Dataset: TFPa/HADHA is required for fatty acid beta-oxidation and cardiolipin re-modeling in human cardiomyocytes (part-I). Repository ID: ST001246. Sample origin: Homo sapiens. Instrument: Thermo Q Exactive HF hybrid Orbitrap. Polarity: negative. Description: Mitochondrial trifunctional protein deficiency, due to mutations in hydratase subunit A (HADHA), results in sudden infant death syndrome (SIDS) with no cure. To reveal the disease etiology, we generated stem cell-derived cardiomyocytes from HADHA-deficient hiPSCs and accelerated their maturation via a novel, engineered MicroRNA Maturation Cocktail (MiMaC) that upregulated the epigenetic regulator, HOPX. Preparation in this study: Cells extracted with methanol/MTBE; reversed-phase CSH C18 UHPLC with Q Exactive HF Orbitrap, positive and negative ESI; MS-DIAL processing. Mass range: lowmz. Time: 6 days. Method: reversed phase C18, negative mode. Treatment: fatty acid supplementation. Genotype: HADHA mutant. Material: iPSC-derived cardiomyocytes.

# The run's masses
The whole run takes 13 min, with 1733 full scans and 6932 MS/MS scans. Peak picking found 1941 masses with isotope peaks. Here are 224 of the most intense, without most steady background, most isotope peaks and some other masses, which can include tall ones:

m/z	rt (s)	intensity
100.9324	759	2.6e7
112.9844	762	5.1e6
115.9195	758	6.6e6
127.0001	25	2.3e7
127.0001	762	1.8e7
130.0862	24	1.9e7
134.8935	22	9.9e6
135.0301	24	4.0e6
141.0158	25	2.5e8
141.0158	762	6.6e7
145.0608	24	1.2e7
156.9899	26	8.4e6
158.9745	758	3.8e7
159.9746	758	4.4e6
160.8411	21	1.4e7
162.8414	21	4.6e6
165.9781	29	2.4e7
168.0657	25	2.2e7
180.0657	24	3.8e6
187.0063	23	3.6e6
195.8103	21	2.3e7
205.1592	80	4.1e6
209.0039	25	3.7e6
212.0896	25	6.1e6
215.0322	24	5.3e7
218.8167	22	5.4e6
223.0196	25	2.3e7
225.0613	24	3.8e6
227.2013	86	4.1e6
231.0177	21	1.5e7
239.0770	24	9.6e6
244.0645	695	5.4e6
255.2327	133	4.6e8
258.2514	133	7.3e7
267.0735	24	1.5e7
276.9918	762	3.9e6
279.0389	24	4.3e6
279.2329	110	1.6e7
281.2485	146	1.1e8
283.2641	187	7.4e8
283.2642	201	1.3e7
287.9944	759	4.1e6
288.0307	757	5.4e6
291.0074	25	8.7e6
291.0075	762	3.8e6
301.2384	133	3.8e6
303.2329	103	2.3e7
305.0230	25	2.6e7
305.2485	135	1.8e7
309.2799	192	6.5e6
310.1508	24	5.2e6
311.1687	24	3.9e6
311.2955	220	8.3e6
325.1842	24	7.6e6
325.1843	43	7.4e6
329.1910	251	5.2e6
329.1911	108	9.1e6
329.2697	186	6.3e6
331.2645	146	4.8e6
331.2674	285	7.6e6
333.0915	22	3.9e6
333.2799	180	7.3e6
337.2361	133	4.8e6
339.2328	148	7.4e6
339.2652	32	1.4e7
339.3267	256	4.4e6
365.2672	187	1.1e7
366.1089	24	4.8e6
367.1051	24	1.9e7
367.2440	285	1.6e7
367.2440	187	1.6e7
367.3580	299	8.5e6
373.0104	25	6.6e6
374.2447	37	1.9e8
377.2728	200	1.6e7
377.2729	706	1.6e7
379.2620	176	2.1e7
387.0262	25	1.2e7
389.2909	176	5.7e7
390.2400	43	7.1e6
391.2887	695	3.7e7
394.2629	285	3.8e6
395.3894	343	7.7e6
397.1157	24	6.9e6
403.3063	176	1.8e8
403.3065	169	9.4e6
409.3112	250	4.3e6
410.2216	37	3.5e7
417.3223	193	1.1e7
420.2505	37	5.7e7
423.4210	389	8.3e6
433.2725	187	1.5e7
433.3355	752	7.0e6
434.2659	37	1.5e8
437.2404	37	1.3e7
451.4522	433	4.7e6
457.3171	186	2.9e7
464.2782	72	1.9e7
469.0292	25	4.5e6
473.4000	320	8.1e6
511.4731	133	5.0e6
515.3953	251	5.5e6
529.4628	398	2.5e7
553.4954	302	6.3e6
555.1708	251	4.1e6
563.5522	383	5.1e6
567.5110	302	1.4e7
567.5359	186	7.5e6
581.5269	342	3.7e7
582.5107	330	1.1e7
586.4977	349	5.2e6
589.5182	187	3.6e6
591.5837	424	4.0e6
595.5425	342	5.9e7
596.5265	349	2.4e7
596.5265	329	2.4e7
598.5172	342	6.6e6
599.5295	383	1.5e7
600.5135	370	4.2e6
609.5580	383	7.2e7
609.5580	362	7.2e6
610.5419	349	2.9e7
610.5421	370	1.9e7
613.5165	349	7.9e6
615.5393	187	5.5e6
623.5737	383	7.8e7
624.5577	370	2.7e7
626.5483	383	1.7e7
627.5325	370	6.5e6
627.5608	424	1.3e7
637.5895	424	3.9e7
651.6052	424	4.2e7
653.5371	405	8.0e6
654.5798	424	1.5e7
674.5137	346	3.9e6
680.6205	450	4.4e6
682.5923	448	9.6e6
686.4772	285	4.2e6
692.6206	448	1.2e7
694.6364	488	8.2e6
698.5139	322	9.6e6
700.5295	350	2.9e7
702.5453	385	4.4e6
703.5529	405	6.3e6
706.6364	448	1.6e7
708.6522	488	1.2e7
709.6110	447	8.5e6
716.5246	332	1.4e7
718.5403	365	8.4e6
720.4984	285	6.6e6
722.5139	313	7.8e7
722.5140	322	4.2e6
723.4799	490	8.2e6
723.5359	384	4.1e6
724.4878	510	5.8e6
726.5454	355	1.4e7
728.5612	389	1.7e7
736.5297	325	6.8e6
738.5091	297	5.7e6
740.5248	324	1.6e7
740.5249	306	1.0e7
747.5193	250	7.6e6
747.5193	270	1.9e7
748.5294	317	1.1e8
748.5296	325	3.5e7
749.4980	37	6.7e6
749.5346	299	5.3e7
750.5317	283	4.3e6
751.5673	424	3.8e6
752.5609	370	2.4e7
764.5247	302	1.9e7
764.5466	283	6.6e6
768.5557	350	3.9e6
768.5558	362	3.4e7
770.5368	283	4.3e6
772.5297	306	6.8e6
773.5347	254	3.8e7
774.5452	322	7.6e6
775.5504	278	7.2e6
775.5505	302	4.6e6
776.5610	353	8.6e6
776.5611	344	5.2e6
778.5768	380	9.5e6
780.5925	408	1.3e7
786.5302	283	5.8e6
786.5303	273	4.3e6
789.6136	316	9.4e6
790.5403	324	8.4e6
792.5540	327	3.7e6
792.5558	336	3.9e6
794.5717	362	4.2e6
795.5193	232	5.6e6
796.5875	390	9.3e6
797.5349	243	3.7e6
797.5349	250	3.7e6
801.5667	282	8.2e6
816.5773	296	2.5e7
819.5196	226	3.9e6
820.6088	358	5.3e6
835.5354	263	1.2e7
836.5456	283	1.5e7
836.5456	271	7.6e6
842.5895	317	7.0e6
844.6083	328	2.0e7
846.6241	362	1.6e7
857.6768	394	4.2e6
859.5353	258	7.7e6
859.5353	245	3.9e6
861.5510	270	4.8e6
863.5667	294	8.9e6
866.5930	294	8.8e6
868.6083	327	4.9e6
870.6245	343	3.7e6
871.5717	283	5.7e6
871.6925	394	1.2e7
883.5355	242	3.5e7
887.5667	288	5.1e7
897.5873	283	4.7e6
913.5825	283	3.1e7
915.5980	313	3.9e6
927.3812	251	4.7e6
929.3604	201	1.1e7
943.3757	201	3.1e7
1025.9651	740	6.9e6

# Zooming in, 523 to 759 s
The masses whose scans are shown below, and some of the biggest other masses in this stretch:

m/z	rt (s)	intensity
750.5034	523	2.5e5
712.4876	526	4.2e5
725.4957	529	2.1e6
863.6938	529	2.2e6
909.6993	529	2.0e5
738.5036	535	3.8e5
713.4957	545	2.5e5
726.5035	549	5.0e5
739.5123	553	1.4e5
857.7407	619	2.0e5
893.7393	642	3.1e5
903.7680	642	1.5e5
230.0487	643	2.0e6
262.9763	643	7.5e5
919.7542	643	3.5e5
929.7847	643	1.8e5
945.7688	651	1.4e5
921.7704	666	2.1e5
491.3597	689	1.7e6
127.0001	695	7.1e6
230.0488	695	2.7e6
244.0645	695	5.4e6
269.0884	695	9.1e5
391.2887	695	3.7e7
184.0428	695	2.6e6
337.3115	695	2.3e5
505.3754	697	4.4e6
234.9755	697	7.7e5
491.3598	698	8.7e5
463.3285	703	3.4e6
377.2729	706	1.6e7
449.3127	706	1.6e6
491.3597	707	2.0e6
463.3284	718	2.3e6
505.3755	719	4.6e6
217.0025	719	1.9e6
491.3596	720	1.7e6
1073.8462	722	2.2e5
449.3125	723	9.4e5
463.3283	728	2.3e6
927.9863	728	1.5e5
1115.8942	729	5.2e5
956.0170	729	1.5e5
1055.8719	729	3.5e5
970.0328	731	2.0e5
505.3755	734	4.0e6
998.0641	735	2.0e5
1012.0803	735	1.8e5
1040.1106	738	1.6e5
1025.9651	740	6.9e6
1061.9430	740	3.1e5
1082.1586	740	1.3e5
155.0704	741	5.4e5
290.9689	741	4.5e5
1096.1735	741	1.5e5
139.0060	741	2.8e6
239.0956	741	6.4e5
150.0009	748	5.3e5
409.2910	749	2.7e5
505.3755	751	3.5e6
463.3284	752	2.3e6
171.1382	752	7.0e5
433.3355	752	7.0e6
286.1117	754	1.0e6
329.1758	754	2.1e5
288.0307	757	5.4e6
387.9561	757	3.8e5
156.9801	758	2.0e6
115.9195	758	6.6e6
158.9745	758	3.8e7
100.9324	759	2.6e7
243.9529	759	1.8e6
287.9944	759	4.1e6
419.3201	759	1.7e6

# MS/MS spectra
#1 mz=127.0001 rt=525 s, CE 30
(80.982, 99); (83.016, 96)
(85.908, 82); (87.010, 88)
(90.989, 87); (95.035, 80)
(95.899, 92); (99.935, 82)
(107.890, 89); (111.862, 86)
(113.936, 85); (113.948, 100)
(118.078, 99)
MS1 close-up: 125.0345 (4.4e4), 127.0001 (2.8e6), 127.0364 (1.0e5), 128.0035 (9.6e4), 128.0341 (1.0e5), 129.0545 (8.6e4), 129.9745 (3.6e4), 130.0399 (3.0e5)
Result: Reads as inorganic or metal-containing ion.

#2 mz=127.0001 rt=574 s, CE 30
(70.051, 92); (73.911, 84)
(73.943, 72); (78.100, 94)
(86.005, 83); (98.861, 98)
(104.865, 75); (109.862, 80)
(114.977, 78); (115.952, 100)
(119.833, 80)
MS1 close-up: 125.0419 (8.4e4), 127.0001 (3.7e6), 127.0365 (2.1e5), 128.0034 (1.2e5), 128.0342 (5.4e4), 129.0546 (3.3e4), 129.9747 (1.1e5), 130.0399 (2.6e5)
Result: Reads as inorganic or metal-containing ion.

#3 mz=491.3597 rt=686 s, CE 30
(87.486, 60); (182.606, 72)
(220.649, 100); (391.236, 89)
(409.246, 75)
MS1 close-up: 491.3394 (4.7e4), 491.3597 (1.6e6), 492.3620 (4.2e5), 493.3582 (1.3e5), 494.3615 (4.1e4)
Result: The ion is C26H51O8-. This scan alone may not settle the call. Much of the strong signal is not assigned to this ion.

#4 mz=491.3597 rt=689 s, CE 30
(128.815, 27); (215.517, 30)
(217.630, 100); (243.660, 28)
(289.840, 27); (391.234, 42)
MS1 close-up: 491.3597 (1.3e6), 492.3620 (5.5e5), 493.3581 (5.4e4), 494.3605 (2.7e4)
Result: Ion formula probably C26H51O8-. This scan alone may not settle the call. Much of the strong signal is not assigned to this ion.

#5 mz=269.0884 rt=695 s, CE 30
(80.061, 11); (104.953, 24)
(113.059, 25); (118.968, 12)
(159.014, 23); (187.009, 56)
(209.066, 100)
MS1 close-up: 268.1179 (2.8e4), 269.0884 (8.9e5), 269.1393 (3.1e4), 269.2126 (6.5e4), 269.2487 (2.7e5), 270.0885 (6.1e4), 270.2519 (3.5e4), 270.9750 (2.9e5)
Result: Ion formula probably C9H17O9-. This scan alone may not settle the call.
Peak formulas, by exact mass: 209.066: C7H13O7- loss of C2H4O2

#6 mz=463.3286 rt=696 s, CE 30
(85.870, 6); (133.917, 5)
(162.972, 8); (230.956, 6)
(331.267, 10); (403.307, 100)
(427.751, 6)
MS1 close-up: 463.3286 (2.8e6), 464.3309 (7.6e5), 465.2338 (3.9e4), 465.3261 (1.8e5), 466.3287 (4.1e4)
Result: The ion is C24H47O8-. This scan alone may not settle the call.
Possible structures for C22H44O6 [M+CH3COO]- (probability): 0.18 2-hexadecoxy-6-(hydroxymethyl)oxane-3,4,5-triol, CCCCCCCCCCCCCCCCOC1OC(CO)C(O)C(O)C1O | 0.82 something else
Peak formulas, by exact mass: 403.307: C22H43O6- loss of C2H4O2

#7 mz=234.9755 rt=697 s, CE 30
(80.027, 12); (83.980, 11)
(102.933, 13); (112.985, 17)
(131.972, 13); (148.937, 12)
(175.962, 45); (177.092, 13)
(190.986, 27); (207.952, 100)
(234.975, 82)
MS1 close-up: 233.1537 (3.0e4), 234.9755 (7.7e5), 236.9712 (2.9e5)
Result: Reads as inorganic or metal-containing ion.

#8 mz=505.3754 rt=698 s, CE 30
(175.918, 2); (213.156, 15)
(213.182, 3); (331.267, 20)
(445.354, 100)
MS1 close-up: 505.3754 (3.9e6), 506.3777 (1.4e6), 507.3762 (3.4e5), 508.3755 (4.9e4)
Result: Ion formula probably C27H53O8-.
Peak formulas, by exact mass: 445.354: C25H49O6- loss of C2H4O2

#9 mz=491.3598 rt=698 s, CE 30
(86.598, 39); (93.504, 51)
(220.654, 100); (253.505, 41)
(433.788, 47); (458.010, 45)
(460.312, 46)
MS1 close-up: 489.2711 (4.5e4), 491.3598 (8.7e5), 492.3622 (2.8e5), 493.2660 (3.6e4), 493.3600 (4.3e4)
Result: Ion formula probably C26H51O8-. This scan alone may not settle the call. Much of the strong signal is not assigned to this ion.

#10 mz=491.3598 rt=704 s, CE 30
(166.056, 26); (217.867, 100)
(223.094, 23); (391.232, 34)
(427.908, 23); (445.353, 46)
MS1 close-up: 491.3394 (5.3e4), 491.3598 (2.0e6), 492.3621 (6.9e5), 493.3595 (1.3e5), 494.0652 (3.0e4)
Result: Ion formula probably C26H51O8-. This scan alone may not settle the call. Much of the strong signal is not assigned to this ion.

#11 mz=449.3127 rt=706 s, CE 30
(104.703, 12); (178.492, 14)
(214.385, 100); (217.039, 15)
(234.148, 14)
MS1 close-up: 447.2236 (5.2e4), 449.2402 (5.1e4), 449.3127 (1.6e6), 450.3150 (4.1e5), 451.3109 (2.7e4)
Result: Ion formula probably C23H45O8-. This scan alone may not settle the call. Much of the strong signal is not assigned to this ion.

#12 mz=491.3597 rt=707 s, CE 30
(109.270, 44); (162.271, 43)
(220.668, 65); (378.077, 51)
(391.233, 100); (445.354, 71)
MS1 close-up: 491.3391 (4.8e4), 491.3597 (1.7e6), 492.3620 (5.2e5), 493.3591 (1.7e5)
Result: Ion formula probably C26H51O8-. Much of the strong signal is not assigned to this ion.

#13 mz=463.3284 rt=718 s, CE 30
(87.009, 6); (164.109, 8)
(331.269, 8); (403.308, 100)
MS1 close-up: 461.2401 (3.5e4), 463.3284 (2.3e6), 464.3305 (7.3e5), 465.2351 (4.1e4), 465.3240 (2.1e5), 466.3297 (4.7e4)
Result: The ion is C24H47O8-. This scan alone may not settle the call.

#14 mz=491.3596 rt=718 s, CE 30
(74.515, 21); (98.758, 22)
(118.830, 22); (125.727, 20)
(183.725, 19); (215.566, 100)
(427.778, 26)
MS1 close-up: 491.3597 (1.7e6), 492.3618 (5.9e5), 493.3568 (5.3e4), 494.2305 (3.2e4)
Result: Ion formula probably C26H51O8-. This scan alone may not settle the call. Much of the strong signal is not assigned to this ion.

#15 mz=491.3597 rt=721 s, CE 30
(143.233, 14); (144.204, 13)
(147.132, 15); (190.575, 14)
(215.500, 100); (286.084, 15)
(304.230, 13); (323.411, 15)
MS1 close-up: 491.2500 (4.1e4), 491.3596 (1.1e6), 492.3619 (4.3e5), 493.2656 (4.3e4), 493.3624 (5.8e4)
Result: Ion formula probably C26H51O8-. This scan alone may not settle the call. Much of the strong signal is not assigned to this ion.

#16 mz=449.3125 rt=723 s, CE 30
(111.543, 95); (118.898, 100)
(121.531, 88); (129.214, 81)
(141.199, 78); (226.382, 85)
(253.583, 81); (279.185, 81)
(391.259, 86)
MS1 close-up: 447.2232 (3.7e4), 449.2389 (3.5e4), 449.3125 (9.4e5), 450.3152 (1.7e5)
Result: Ion formula probably C23H45O8-. This scan alone may not settle the call. Much of the strong signal is not assigned to this ion.

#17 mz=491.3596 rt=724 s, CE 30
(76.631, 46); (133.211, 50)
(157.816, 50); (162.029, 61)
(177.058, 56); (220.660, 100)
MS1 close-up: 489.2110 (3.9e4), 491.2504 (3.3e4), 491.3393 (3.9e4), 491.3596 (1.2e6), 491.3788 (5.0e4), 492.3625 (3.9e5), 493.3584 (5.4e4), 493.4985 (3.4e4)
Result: Ion formula probably C26H51O8-. This scan alone may not settle the call. Much of the strong signal is not assigned to this ion.

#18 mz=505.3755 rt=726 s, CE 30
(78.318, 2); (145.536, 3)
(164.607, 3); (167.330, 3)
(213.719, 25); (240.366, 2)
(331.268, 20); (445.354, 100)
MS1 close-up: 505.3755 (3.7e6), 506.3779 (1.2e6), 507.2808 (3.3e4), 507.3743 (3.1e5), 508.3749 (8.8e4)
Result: The ion is C27H53O8-. This scan alone may not settle the call.
Peak formulas, by exact mass: 445.354: C25H49O6- loss of C2H4O2

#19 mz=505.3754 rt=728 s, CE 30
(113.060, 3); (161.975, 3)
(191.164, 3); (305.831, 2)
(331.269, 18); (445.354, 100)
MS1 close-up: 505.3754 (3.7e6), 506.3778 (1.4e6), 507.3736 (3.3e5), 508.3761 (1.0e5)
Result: The ion is C27H53O8-. This scan alone may not settle the call.
Peak formulas, by exact mass: 445.354: C25H49O6- loss of C2H4O2

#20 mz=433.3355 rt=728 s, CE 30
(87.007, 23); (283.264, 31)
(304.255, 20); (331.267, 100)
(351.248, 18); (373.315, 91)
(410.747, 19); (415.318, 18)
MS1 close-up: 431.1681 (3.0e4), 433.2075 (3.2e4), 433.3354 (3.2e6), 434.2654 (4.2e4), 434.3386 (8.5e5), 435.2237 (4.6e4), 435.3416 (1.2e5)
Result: Precursor loses C2H4O2 to 373.315. Candidate ion formulas, none certain: C24H49O4S- 0.11.

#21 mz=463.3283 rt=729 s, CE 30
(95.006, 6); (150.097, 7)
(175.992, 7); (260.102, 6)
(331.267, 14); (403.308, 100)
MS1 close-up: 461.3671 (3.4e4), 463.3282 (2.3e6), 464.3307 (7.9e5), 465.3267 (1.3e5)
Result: Ion formula probably C24H47O8-.
Possible structures for C22H44O6 [M+CH3COO]- (probability): 0.16 2-hexadecoxy-6-(hydroxymethyl)oxane-3,4,5-triol, CCCCCCCCCCCCCCCCOC1OC(CO)C(O)C(O)C1O | 0.84 something else
Peak formulas, by exact mass: 403.308: C22H43O6- loss of C2H4O2

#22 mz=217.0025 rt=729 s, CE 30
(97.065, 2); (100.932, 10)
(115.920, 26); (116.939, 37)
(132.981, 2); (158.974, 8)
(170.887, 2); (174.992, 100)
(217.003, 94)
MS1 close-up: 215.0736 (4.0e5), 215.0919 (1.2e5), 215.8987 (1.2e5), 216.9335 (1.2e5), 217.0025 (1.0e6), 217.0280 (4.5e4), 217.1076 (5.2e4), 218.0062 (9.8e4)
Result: Reads as inorganic or metal-containing ion.

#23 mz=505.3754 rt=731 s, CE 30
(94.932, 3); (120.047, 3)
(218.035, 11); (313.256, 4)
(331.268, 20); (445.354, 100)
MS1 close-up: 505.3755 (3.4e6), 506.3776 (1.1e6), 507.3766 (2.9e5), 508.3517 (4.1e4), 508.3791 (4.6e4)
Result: The ion is C27H53O8-. This scan alone may not settle the call.
Peak formulas, by exact mass: 445.354: C25H49O6- loss of C2H4O2

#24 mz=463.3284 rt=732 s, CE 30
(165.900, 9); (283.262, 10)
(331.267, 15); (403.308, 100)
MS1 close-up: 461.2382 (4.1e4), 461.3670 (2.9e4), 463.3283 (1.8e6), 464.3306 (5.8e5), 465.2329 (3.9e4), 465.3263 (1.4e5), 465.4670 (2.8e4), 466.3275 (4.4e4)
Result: The ion is C24H47O8-. This scan alone may not settle the call.
Peak formulas, by exact mass: 403.308: C22H43O6- loss of C2H4O2

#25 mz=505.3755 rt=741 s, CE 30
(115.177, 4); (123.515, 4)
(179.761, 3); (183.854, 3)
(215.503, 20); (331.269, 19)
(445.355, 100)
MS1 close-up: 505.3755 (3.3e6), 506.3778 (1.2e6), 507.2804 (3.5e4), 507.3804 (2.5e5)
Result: The ion is C27H53O8-.

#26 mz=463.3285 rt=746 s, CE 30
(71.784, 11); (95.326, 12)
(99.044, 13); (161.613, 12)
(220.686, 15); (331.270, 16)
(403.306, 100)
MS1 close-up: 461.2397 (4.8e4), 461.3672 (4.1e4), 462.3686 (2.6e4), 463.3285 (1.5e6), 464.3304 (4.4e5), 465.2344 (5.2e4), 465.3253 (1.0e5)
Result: Ion formula probably C24H47O8-.
Possible structures for C22H44O6 [M+CH3COO]- (probability): 0.15 2-hexadecoxy-6-(hydroxymethyl)oxane-3,4,5-triol, CCCCCCCCCCCCCCCCOC1OC(CO)C(O)C(O)C1O | 0.85 something else
Peak formulas, by exact mass: 99.044: C5H7O2- | 403.306: C22H43O6- loss of C2H4O2

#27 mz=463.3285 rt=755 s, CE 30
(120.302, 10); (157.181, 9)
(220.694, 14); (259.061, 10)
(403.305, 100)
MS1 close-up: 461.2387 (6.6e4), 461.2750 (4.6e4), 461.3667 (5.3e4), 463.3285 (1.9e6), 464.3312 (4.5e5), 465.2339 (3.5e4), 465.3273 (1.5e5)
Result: The ion is C24H47O8-.

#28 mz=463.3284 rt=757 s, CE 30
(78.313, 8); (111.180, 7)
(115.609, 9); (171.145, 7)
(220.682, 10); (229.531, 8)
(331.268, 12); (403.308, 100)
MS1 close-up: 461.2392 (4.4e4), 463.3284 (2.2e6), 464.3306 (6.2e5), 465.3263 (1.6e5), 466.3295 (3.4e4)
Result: The ion is C24H47O8-.

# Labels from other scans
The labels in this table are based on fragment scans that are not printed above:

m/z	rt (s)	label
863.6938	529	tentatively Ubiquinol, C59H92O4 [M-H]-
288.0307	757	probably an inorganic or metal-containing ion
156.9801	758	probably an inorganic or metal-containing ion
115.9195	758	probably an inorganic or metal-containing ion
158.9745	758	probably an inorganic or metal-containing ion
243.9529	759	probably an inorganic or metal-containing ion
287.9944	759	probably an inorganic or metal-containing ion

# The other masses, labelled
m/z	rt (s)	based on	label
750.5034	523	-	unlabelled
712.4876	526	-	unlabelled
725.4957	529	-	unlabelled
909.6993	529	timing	probably [M+HCOO]- of the molecule that gives 863.6938 (tentatively Ubiquinol)
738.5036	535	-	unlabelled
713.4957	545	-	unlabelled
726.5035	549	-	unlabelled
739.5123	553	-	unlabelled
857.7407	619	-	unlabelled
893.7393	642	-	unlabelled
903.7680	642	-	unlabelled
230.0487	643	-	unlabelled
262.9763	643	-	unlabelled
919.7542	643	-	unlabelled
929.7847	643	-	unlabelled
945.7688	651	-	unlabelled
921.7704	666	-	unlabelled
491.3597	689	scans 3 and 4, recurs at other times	probably C26H51O8- (the spectrum may be mixed) (perhaps background, or a peak's tail)
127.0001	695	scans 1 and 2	probably an inorganic or metal-containing ion
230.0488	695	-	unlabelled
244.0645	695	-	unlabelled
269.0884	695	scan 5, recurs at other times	tentatively C9H17O9- (perhaps background, or a peak's tail)
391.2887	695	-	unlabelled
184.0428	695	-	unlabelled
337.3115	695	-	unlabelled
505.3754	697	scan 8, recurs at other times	tentatively C27H53O8- (perhaps background, or a peak's tail)
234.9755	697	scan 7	probably an inorganic or metal-containing ion
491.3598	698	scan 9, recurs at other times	tentatively C26H51O8- (the spectrum may be mixed) (perhaps background, or a peak's tail)
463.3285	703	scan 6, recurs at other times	probably C24H47O8- (perhaps background, or a peak's tail)
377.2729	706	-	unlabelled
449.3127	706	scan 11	tentatively C23H45O8- (the spectrum may be mixed)
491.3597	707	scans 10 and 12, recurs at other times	tentatively C26H51O8- (the spectrum may be mixed) (perhaps background, or a peak's tail)
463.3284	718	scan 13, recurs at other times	probably C24H47O8- (perhaps background, or a peak's tail)
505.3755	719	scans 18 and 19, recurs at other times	probably C27H53O8- (perhaps background, or a peak's tail)
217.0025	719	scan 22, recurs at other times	probably an inorganic or metal-containing ion (perhaps background, or a peak's tail)
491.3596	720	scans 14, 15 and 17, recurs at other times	tentatively C26H51O8- (the spectrum may be mixed) (perhaps background, or a peak's tail)
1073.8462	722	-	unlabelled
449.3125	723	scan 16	tentatively C23H45O8- (the spectrum may be mixed)
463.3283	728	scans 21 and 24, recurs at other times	tentatively C24H47O8- (perhaps background, or a peak's tail)
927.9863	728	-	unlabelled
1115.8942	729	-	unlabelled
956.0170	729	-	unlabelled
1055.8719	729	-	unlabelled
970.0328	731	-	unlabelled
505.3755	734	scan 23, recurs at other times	probably C27H53O8- (perhaps background, or a peak's tail)
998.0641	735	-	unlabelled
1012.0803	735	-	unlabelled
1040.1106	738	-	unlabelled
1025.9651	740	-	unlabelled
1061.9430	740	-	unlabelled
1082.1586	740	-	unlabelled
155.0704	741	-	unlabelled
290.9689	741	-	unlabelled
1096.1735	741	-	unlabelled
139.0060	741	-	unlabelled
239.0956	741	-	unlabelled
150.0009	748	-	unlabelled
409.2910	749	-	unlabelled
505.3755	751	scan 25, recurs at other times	probably C27H53O8- (perhaps background, or a peak's tail)
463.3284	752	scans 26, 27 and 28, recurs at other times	tentatively C24H47O8- (perhaps background, or a peak's tail)
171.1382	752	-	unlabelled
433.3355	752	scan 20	unlabelled
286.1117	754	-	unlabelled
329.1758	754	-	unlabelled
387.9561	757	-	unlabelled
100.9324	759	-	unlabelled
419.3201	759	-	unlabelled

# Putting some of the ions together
- At 529 s, 2 masses probably come from one molecule, tentatively Ubiquinol (C59H92O4): 863.6938 [M-H]- and 909.6993 [M+HCOO]-.